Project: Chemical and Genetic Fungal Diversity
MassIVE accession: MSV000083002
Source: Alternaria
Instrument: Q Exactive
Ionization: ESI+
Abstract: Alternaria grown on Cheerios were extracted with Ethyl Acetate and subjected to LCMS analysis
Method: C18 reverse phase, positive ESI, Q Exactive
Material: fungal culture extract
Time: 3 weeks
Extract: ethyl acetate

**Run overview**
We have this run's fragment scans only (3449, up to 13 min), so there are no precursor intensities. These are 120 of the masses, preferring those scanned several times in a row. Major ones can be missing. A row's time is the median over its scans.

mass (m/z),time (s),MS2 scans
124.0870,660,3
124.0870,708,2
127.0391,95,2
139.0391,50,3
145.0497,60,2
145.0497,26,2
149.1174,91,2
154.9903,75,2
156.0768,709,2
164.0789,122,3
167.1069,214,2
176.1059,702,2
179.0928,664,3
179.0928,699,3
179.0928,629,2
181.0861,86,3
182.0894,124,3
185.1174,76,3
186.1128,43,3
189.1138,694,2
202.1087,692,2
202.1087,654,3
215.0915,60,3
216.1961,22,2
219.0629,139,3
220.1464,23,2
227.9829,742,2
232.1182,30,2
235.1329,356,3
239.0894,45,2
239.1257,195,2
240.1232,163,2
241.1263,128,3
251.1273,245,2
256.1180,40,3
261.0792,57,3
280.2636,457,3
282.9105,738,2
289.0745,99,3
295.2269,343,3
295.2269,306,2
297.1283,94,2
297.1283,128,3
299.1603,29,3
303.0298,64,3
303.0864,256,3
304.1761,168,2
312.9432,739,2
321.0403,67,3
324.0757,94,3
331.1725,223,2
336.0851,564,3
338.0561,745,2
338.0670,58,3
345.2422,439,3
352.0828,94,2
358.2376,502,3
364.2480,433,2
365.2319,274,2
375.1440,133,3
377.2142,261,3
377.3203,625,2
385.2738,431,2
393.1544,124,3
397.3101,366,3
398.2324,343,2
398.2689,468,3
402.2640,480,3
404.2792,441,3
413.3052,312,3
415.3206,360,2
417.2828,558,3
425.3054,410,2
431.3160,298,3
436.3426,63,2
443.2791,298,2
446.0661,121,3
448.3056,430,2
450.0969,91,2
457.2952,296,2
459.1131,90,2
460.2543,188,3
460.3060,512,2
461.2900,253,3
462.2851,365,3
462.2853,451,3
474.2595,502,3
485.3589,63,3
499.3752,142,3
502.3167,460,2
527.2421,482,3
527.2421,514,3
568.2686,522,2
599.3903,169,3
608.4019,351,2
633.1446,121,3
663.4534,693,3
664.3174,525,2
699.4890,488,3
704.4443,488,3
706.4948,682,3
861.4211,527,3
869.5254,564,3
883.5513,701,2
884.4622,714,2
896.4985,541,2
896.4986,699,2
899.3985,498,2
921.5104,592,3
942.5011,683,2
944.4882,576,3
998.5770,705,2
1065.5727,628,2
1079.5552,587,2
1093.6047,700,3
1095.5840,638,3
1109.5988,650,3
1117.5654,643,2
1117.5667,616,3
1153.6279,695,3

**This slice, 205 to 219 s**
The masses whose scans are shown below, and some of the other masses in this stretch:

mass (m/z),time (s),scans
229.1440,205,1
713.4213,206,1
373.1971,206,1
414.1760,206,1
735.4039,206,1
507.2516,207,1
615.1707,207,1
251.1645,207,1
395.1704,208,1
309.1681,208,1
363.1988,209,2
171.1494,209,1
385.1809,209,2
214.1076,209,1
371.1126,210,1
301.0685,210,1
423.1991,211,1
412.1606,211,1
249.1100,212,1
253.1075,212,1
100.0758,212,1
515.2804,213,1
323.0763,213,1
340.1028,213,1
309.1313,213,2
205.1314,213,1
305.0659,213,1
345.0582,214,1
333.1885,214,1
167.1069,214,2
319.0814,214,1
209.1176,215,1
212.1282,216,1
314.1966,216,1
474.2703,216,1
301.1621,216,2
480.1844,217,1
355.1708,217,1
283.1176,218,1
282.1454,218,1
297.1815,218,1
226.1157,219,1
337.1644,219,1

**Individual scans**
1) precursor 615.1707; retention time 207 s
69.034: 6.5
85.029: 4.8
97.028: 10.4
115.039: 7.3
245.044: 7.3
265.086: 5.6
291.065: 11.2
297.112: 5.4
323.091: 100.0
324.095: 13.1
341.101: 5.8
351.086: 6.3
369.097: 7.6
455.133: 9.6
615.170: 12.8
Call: Tentative composition C30H31O14+. (p = 0.83).
Peaks:
  615.170 C30H31O14+ (precursor)
  455.133 C24H23O9+ (C6H8O5 lost)
  369.097 C20H17O7+
  351.086 C20H15O6+
  341.101 C19H17O6+
  323.091 C19H15O5+
  297.112 C18H17O4+
  291.065 C18H11O4+
  265.086 C17H13O3+
  245.044 C13H9O5+
  115.039 C5H7O3+
  97.028 C5H5O2+
  85.029 C4H5O2+
  69.034 C4H5O+

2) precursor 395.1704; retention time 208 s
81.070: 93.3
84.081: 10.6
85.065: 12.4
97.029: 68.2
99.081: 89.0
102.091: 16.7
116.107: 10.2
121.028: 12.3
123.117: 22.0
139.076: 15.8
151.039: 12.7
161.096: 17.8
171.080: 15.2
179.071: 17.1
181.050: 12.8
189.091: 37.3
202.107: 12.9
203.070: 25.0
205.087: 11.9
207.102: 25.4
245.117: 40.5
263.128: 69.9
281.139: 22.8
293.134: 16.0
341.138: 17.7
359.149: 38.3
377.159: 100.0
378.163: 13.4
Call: Level 4: C20H26O8 | [M+H]+.
Peaks:
  377.159 C20H25O7+ (H2O lost)
  359.149 C20H23O6+ (2 H2O lost)
  341.138 C20H21O5+ (3 H2O lost)
  281.139 C15H21O5+ (C5H6O3 lost)
  263.128 C15H19O4+ (C5H8O4 lost)
  245.117 C15H17O3+ (C5H10O5 lost)
  207.102 C12H15O3+ (C8H12O5 lost)
  205.087 C12H13O3+ (C8H14O5 lost)
  203.070 C12H11O3+ (C8H16O5 lost)
  189.091 C12H13O2+
  181.050 C9H9O4+
  179.071 C10H11O3+
  171.080 C12H11O+
  161.096 C11H13O+
  151.039 C8H7O3+
  139.076 C8H11O2+
  123.117 C9H15+
  121.028 C7H5O2+
  99.081 C6H11O+
  97.029 C5H5O2+
  85.065 C5H9O+
  81.070 C6H9+

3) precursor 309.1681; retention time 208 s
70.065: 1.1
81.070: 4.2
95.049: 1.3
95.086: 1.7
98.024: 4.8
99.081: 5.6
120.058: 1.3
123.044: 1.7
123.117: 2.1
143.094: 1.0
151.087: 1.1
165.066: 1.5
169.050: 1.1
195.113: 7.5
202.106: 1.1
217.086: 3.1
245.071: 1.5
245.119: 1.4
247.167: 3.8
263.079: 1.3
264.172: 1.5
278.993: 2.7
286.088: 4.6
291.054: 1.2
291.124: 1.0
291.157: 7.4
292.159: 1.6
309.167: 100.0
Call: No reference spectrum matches. No formula scored well. Losses from the precursor: H2O to 291.157. Fragments with one fitting formula: 169.050 C8H9O4+, 151.087 C8H11N2O+, 123.117 C9H15+, 123.044 C7H7O2+, 99.081 C6H11O+, 98.024 C4H4NO2+, 95.086 C7H11+, 95.049 C6H7O+, 81.070 C6H9+, 70.065 C4H8N+.

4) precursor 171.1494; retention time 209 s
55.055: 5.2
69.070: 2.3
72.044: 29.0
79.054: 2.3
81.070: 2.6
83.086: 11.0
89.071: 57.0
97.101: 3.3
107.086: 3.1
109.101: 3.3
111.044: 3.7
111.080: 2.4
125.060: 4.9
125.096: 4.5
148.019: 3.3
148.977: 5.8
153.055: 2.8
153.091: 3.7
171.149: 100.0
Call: Tentatively 3-Cyclohexyl-1,1-dimethylurea, CN(C)C(=O)NC1CCCCC1 (C9H18N2O, [M+H]+). (p = 0.61).
Structure candidates for C9H18N2O [M+H]+, most likely first:
  3-Cyclohexyl-1,1-dimethylurea, CN(C)C(=O)NC1CCCCC1: 0.61
  other: 0.39
Peaks:
  171.149 C9H19N2O+ (precursor)
  125.096 C8H13O+ (CH6N2 lost)
  111.080 C7H11O+ (C2H8N2 lost)
  109.101 C8H13+ (CH6N2O lost)
  107.086 C8H11+
  97.101 C7H13+ (C2H6N2O lost)
  89.071 C3H9N2O+ (C6H10 lost)
  83.086 C6H11+ (C3H8N2O lost)
  81.070 C6H9+ (C3H10N2O lost)
  79.054 C6H7+
  72.044 C3H6NO+ (C6H13N lost)
  69.070 C5H9+ (C4H10N2O lost)
  55.055 C4H7+ (C5H12N2O lost)

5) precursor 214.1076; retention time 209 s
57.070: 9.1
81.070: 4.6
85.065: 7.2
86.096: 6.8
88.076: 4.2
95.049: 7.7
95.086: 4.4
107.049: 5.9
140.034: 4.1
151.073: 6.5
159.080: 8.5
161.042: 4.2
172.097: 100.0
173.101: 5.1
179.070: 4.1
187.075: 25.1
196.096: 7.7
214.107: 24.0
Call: C10H16NO4+; most likely C10H15NO4 as [M+H]+. No structure assigned. (p = 0.88).
Peaks:
  214.107 C10H16NO4+ (precursor)
  196.096 C10H14NO3+ (H2O lost)
  179.070 C10H11O3+ (H2O + NH3 lost)
  172.097 C8H14NO3+ (C2H2O lost)
  140.034 C6H6NO3+ (C4H10O lost)
  107.049 C7H7O+ (C3H9NO3 lost)
  95.086 C7H11+ (C3H5NO4 lost)
  95.049 C6H7O+ (C4H9NO3 lost)
  88.076 C4H10NO+ (C6H6O3 lost)
  86.096 C5H12N+ (C5H4O4 lost)
  85.065 C5H9O+ (C5H7NO3 lost)
  81.070 C6H9+ (C4H7NO4 lost)
  57.070 C4H9+ (C6H7NO4 lost)

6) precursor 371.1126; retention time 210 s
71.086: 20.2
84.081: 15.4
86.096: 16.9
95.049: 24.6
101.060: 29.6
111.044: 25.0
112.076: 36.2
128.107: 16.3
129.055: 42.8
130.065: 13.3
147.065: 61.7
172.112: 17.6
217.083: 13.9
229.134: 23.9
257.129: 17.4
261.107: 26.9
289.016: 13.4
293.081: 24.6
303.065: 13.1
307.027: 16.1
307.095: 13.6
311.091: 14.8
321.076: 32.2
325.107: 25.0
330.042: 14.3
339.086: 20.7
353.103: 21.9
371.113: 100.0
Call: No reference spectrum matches. No formula scored well. Losses from the precursor: H2O to 353.103, CH4O to 339.086, CH2O2 to 325.107, C2H4O2 to 311.091. Fragments with one fitting formula: 147.065 C6H11O4+, 130.065 C9H8N+, 129.055 C6H9O3+, 128.107 C7H14NO+, 112.076 C6H10NO+, 111.044 C6H7O2+, 101.060 C5H9O2+, 95.049 C6H7O+, 86.096 C5H12N+, 84.081 C5H10N+, 71.086 C5H11+.

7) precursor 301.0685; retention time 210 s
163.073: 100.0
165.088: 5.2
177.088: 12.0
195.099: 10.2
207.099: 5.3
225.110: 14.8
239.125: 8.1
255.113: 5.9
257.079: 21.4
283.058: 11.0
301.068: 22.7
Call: C14H14NaO6+; most likely C14H14O6 as [M+Na]+. No structure assigned.

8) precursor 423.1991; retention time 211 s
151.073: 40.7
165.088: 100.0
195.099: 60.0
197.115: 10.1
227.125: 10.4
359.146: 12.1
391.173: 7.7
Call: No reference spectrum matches. No formula scored well.

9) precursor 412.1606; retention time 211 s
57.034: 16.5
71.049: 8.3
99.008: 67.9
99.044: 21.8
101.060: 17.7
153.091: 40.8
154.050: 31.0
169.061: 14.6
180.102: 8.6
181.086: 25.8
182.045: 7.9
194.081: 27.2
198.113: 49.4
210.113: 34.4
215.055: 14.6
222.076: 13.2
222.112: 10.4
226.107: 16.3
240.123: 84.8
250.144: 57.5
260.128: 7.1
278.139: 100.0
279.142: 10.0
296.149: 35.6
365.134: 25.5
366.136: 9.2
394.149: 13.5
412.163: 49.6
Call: Tentative composition C19H26NO9+. (p = 0.83).
Peaks:
  412.163 C19H26NO9+ (precursor)
  394.149 C19H24NO8+ (H2O lost)
  296.149 C15H22NO5+ (C4H4O4 lost)
  278.139 C15H20NO4+ (C4H6O5 lost)
  260.128 C15H18NO3+ (C4H8O6 lost)
  250.144 C14H20NO3+ (C5H6O6 lost)
  240.123 C12H18NO4+ (C7H8O5 lost)
  226.107 C11H16NO4+ (C8H10O5 lost)
  222.112 C12H16NO3+ (C7H10O6 lost)
  222.076 C11H12NO4+ (C8H14O5 lost)
  215.055 C9H11O6+ (C10H15NO3 lost)
  210.113 C11H16NO3+
  198.113 C10H16NO3+
  194.081 C10H12NO3+
  182.045 C8H8NO4+
  181.086 C10H13O3+
  180.102 C10H14NO2+
  154.050 C7H8NO3+
  153.091 C9H13O2+
  101.060 C5H9O2+
  99.044 C5H7O2+
  99.008 C4H3O3+
  71.049 C4H7O+
  57.034 C3H5O+

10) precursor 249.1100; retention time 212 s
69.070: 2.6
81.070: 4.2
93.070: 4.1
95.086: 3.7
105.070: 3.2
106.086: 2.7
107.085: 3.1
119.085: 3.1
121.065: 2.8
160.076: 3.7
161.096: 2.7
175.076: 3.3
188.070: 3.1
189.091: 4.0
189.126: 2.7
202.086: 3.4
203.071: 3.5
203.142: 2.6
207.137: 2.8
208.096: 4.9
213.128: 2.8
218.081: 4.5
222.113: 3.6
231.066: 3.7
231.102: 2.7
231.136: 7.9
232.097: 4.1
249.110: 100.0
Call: Composition C12H18NaO4+; not identified further. This ion alone may not settle the call.

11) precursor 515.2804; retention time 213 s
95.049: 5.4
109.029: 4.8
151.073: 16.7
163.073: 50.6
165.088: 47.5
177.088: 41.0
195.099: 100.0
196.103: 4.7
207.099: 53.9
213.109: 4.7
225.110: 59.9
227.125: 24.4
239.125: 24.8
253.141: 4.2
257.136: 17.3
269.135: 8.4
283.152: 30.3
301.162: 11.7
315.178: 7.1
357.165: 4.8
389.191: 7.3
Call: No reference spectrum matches. No formula scored well. Fragments with one fitting formula: 95.049 C6H7O+.

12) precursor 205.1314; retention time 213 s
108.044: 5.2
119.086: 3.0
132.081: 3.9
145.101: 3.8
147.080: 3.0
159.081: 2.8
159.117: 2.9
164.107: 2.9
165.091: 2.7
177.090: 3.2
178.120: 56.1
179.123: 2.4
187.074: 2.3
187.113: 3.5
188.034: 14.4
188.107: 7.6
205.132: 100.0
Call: Tentative composition C10H18N2NaO+. This scan alone may not settle the call. (p = 0.81).
Peaks:
  205.132 C10H18N2NaO+ (precursor)
  178.120 C9H17NNaO+ (HCN lost)
  164.107 C10H14NO+
  132.081 C9H10N+
  119.086 C9H11+
  108.044 C6H6NO+

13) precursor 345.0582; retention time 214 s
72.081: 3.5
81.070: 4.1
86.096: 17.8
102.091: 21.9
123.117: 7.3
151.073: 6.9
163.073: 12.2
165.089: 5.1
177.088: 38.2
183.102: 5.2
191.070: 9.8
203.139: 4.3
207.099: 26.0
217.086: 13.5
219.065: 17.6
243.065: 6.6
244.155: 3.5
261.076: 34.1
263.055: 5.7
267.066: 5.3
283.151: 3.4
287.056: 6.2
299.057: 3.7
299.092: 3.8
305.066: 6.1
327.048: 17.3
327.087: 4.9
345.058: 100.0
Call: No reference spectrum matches. No formula scored well. Losses from the precursor: H2O to 327.048. Fragments with one fitting formula: 123.117 C9H15+, 102.091 C5H12NO+, 86.096 C5H12N+, 81.070 C6H9+, 72.081 C4H10N+.

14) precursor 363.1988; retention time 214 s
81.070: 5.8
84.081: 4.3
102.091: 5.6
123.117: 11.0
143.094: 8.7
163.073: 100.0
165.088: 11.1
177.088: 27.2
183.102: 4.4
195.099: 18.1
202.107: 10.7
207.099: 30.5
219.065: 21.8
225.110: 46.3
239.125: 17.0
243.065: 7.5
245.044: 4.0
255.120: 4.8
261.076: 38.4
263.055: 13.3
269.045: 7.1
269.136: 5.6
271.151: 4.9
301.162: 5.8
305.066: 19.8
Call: C13H27N6O6+; most likely C13H26N6O6 as [M+H]+. No structure assigned.

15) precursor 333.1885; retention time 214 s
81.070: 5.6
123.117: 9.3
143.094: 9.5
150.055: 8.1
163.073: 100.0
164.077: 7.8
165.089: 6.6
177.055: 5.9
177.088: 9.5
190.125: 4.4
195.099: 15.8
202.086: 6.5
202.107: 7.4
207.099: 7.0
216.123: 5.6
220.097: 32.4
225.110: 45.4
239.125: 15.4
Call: C12H25N6O5+; most likely C12H24N6O5 as [M+H]+. No structure assigned. (p = 0.78).
Structure candidates for C12H24N6O5 [M+H]+, most likely first:
  COCN(COC)c1nc(NCO)nc(N(COC)COC)n1: 0.15
  COCNc1nc(N(CO)COC)nc(N(COC)COC)n1: 0.10
  other: 0.75
Peaks:
  239.125 C9H15N6O2+
  202.107 C9H16NO4+ (C3H9N5O lost)
  177.088 C7H9N6+
  165.089 C6H9N6+
  163.073 C6H7N6+
  150.055 C8H8NO2+
  81.070 C6H9+

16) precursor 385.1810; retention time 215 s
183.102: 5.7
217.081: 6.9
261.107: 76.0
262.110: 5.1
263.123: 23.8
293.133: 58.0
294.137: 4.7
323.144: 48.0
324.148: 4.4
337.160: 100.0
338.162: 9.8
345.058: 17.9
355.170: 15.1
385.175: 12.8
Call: Elutes with scan 14, and the two masses fit one molecule, C13H26N6O6, as [M+H]+ there and [M+Na]+ here. So this ion is probably C13H26N6NaO6+.
Structure candidates for C13H26N6O6 [M+Na]+, most likely first:
  COCN(COC)c1nc(N(CO)CO)nc(N(COC)COC)n1: 0.31
  COCN(CO)c1nc(N(CO)COC)nc(N(COC)COC)n1: 0.12
  other: 0.57
Peaks:
  355.170 C12H24N6NaO5+ (CH2O lost)
  337.160 C12H22N6NaO4+ (CH4O2 lost)
  323.144 C11H20N6NaO4+ (C2H6O2 lost)
  293.133 C10H18N6NaO3+ (C3H8O3 lost)
  261.107 C8H15N5O5+•
  217.081 C8H13N2O5+ (C5H13N4NaO lost)

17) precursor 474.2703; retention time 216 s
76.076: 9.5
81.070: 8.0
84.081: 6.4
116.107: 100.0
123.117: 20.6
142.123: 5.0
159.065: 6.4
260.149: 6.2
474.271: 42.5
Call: Tentative composition C23H40NO9+. (p = 0.51).
Peaks:
  474.271 C23H40NO9+ (precursor)
  260.149 C12H22NO5+
  159.065 C7H11O4+
  142.123 C8H16NO+
  123.117 C9H15+
  116.107 C6H14NO+
  84.081 C5H10N+
  81.070 C6H9+
  76.076 C3H10NO+

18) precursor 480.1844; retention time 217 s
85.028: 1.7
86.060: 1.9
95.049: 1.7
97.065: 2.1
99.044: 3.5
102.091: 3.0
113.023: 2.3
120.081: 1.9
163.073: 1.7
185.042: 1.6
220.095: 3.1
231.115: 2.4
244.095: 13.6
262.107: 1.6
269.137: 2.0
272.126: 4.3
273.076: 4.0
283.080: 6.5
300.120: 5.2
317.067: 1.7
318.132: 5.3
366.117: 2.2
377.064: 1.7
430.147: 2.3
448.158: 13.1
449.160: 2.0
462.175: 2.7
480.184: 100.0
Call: C21H31NNaO10+; most likely C21H31NO10 as [M+Na]+. No structure assigned. (p = 0.89).
Peaks:
  480.184 C21H31NNaO10+ (precursor)
  462.175 C21H29NNaO9+ (H2O lost)
  448.158 C20H27NNaO9+ (CH4O lost)
  318.132 C15H21NNaO5+ (C6H10O5 lost)
  300.120 C15H19NNaO4+ (C6H12O6 lost)
  283.080 C11H16NaO7+ (C10H15NO3 lost)
  272.126 C14H19NNaO3+
  269.137 C12H22NaO5+
  262.107 C14H16NO4+
  244.095 C12H15NNaO3+
  220.095 C10H15NNaO3+
  185.042 C6H10NaO5+
  163.073 C8H12NaO2+
  120.081 C8H10N+
  113.023 C5H5O3+
  102.091 C5H12NO+
  99.044 C5H7O2+
  97.065 C6H9O+
  95.049 C6H7O+
  86.060 C4H8NO+
  85.028 C4H5O2+

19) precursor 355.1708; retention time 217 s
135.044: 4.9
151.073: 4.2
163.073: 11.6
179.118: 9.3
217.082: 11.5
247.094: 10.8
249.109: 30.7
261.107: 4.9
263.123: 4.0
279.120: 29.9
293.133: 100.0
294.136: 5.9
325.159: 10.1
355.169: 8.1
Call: Appears at about the same time as scan 15, and together they fit one molecule, C12H24N6O5, as [M+H]+ there and [M+Na]+ here. That would make the ion C12H24N6NaO5+.
Structure candidates for C12H24N6O5 [M+Na]+, most likely first:
  COCN(COC)c1nc(NCO)nc(N(COC)COC)n1: 0.18
  COCNc1nc(N(CO)COC)nc(N(COC)COC)n1: 0.17
  other: 0.65
Peaks:
  355.169 C12H24N6NaO5+ (precursor)
  325.159 C11H22N6NaO4+ (CH2O lost)
  293.133 C10H18N6NaO3+ (C2H6O2 lost)
  263.123 C9H16N6NaO2+ (C3H8O3 lost)
  249.109 C10H13N6O2+
  217.082 C8H13N2O5+ (C4H11N4Na lost)
  179.118 C10H15N2O+ (C2H9N4NaO4 lost)
  135.044 C8H7O2+

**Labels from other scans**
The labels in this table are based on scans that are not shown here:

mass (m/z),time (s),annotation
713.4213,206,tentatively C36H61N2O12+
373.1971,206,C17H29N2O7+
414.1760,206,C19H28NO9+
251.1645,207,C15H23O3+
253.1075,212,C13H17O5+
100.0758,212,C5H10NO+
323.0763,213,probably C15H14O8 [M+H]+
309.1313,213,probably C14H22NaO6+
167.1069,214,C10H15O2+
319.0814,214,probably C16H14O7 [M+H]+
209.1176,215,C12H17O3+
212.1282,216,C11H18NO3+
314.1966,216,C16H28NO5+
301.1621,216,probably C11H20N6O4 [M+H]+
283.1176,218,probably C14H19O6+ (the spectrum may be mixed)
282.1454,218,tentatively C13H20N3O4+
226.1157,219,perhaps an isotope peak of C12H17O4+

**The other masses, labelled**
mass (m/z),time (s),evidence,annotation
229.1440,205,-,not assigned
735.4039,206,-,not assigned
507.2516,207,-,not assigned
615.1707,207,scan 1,tentatively C30H31O14+
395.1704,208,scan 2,probably C20H26O8 [M+H]+
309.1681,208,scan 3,not assigned
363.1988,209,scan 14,probably C13H26N6O6 [M+H]+
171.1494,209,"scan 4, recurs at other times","tentatively 3-Cyclohexyl-1,1-dimethylurea, C9H18N2O [M+H]+ (perhaps background, or a peak's tail)"
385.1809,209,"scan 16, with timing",probably [M+Na]+ of the molecule that gives 363.1988 (C13H26N6O6)
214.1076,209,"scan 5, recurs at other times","probably C10H15NO4 [M+H]+ (perhaps background, or a peak's tail)"
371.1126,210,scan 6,not assigned
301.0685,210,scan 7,probably C14H14O6 [M+Na]+
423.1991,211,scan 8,not assigned
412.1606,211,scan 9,tentatively C19H26NO9+
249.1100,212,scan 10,probably C12H18NaO4+
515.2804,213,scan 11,not assigned
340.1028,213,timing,probably [M+NH4]+ of the molecule that gives 323.0763 (C15H14O8)
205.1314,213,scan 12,tentatively C10H18N2NaO+
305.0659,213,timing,probably [M+H-H2O]+ of the molecule that gives 323.0763 (C15H14O8)
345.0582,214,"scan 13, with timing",probably [M+Na]+ of the molecule that gives 323.0763 (C15H14O8)
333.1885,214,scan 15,probably C12H24N6O5 [M+H]+
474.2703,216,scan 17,tentatively C23H40NO9+
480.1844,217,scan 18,probably C21H31NO10 [M+Na]+
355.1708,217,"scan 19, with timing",probably [M+Na]+ of the molecule that gives 333.1885 (C12H24N6O5)
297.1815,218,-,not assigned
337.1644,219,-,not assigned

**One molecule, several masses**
- At 209 s, 2 masses probably come from one molecule, C13H26N6O6: 363.1988 [M+H]+ and 385.1809 [M+Na]+.
- At 213 s, 4 masses probably come from one molecule, C15H14O8: 323.0763 [M+H]+, 345.0582 [M+Na]+, 340.1028 [M+NH4]+ and 305.0659 [M+H-H2O]+.
- At 214 s, 2 masses probably come from one molecule, C12H24N6O5: 333.1885 [M+H]+ and 355.1708 [M+Na]+.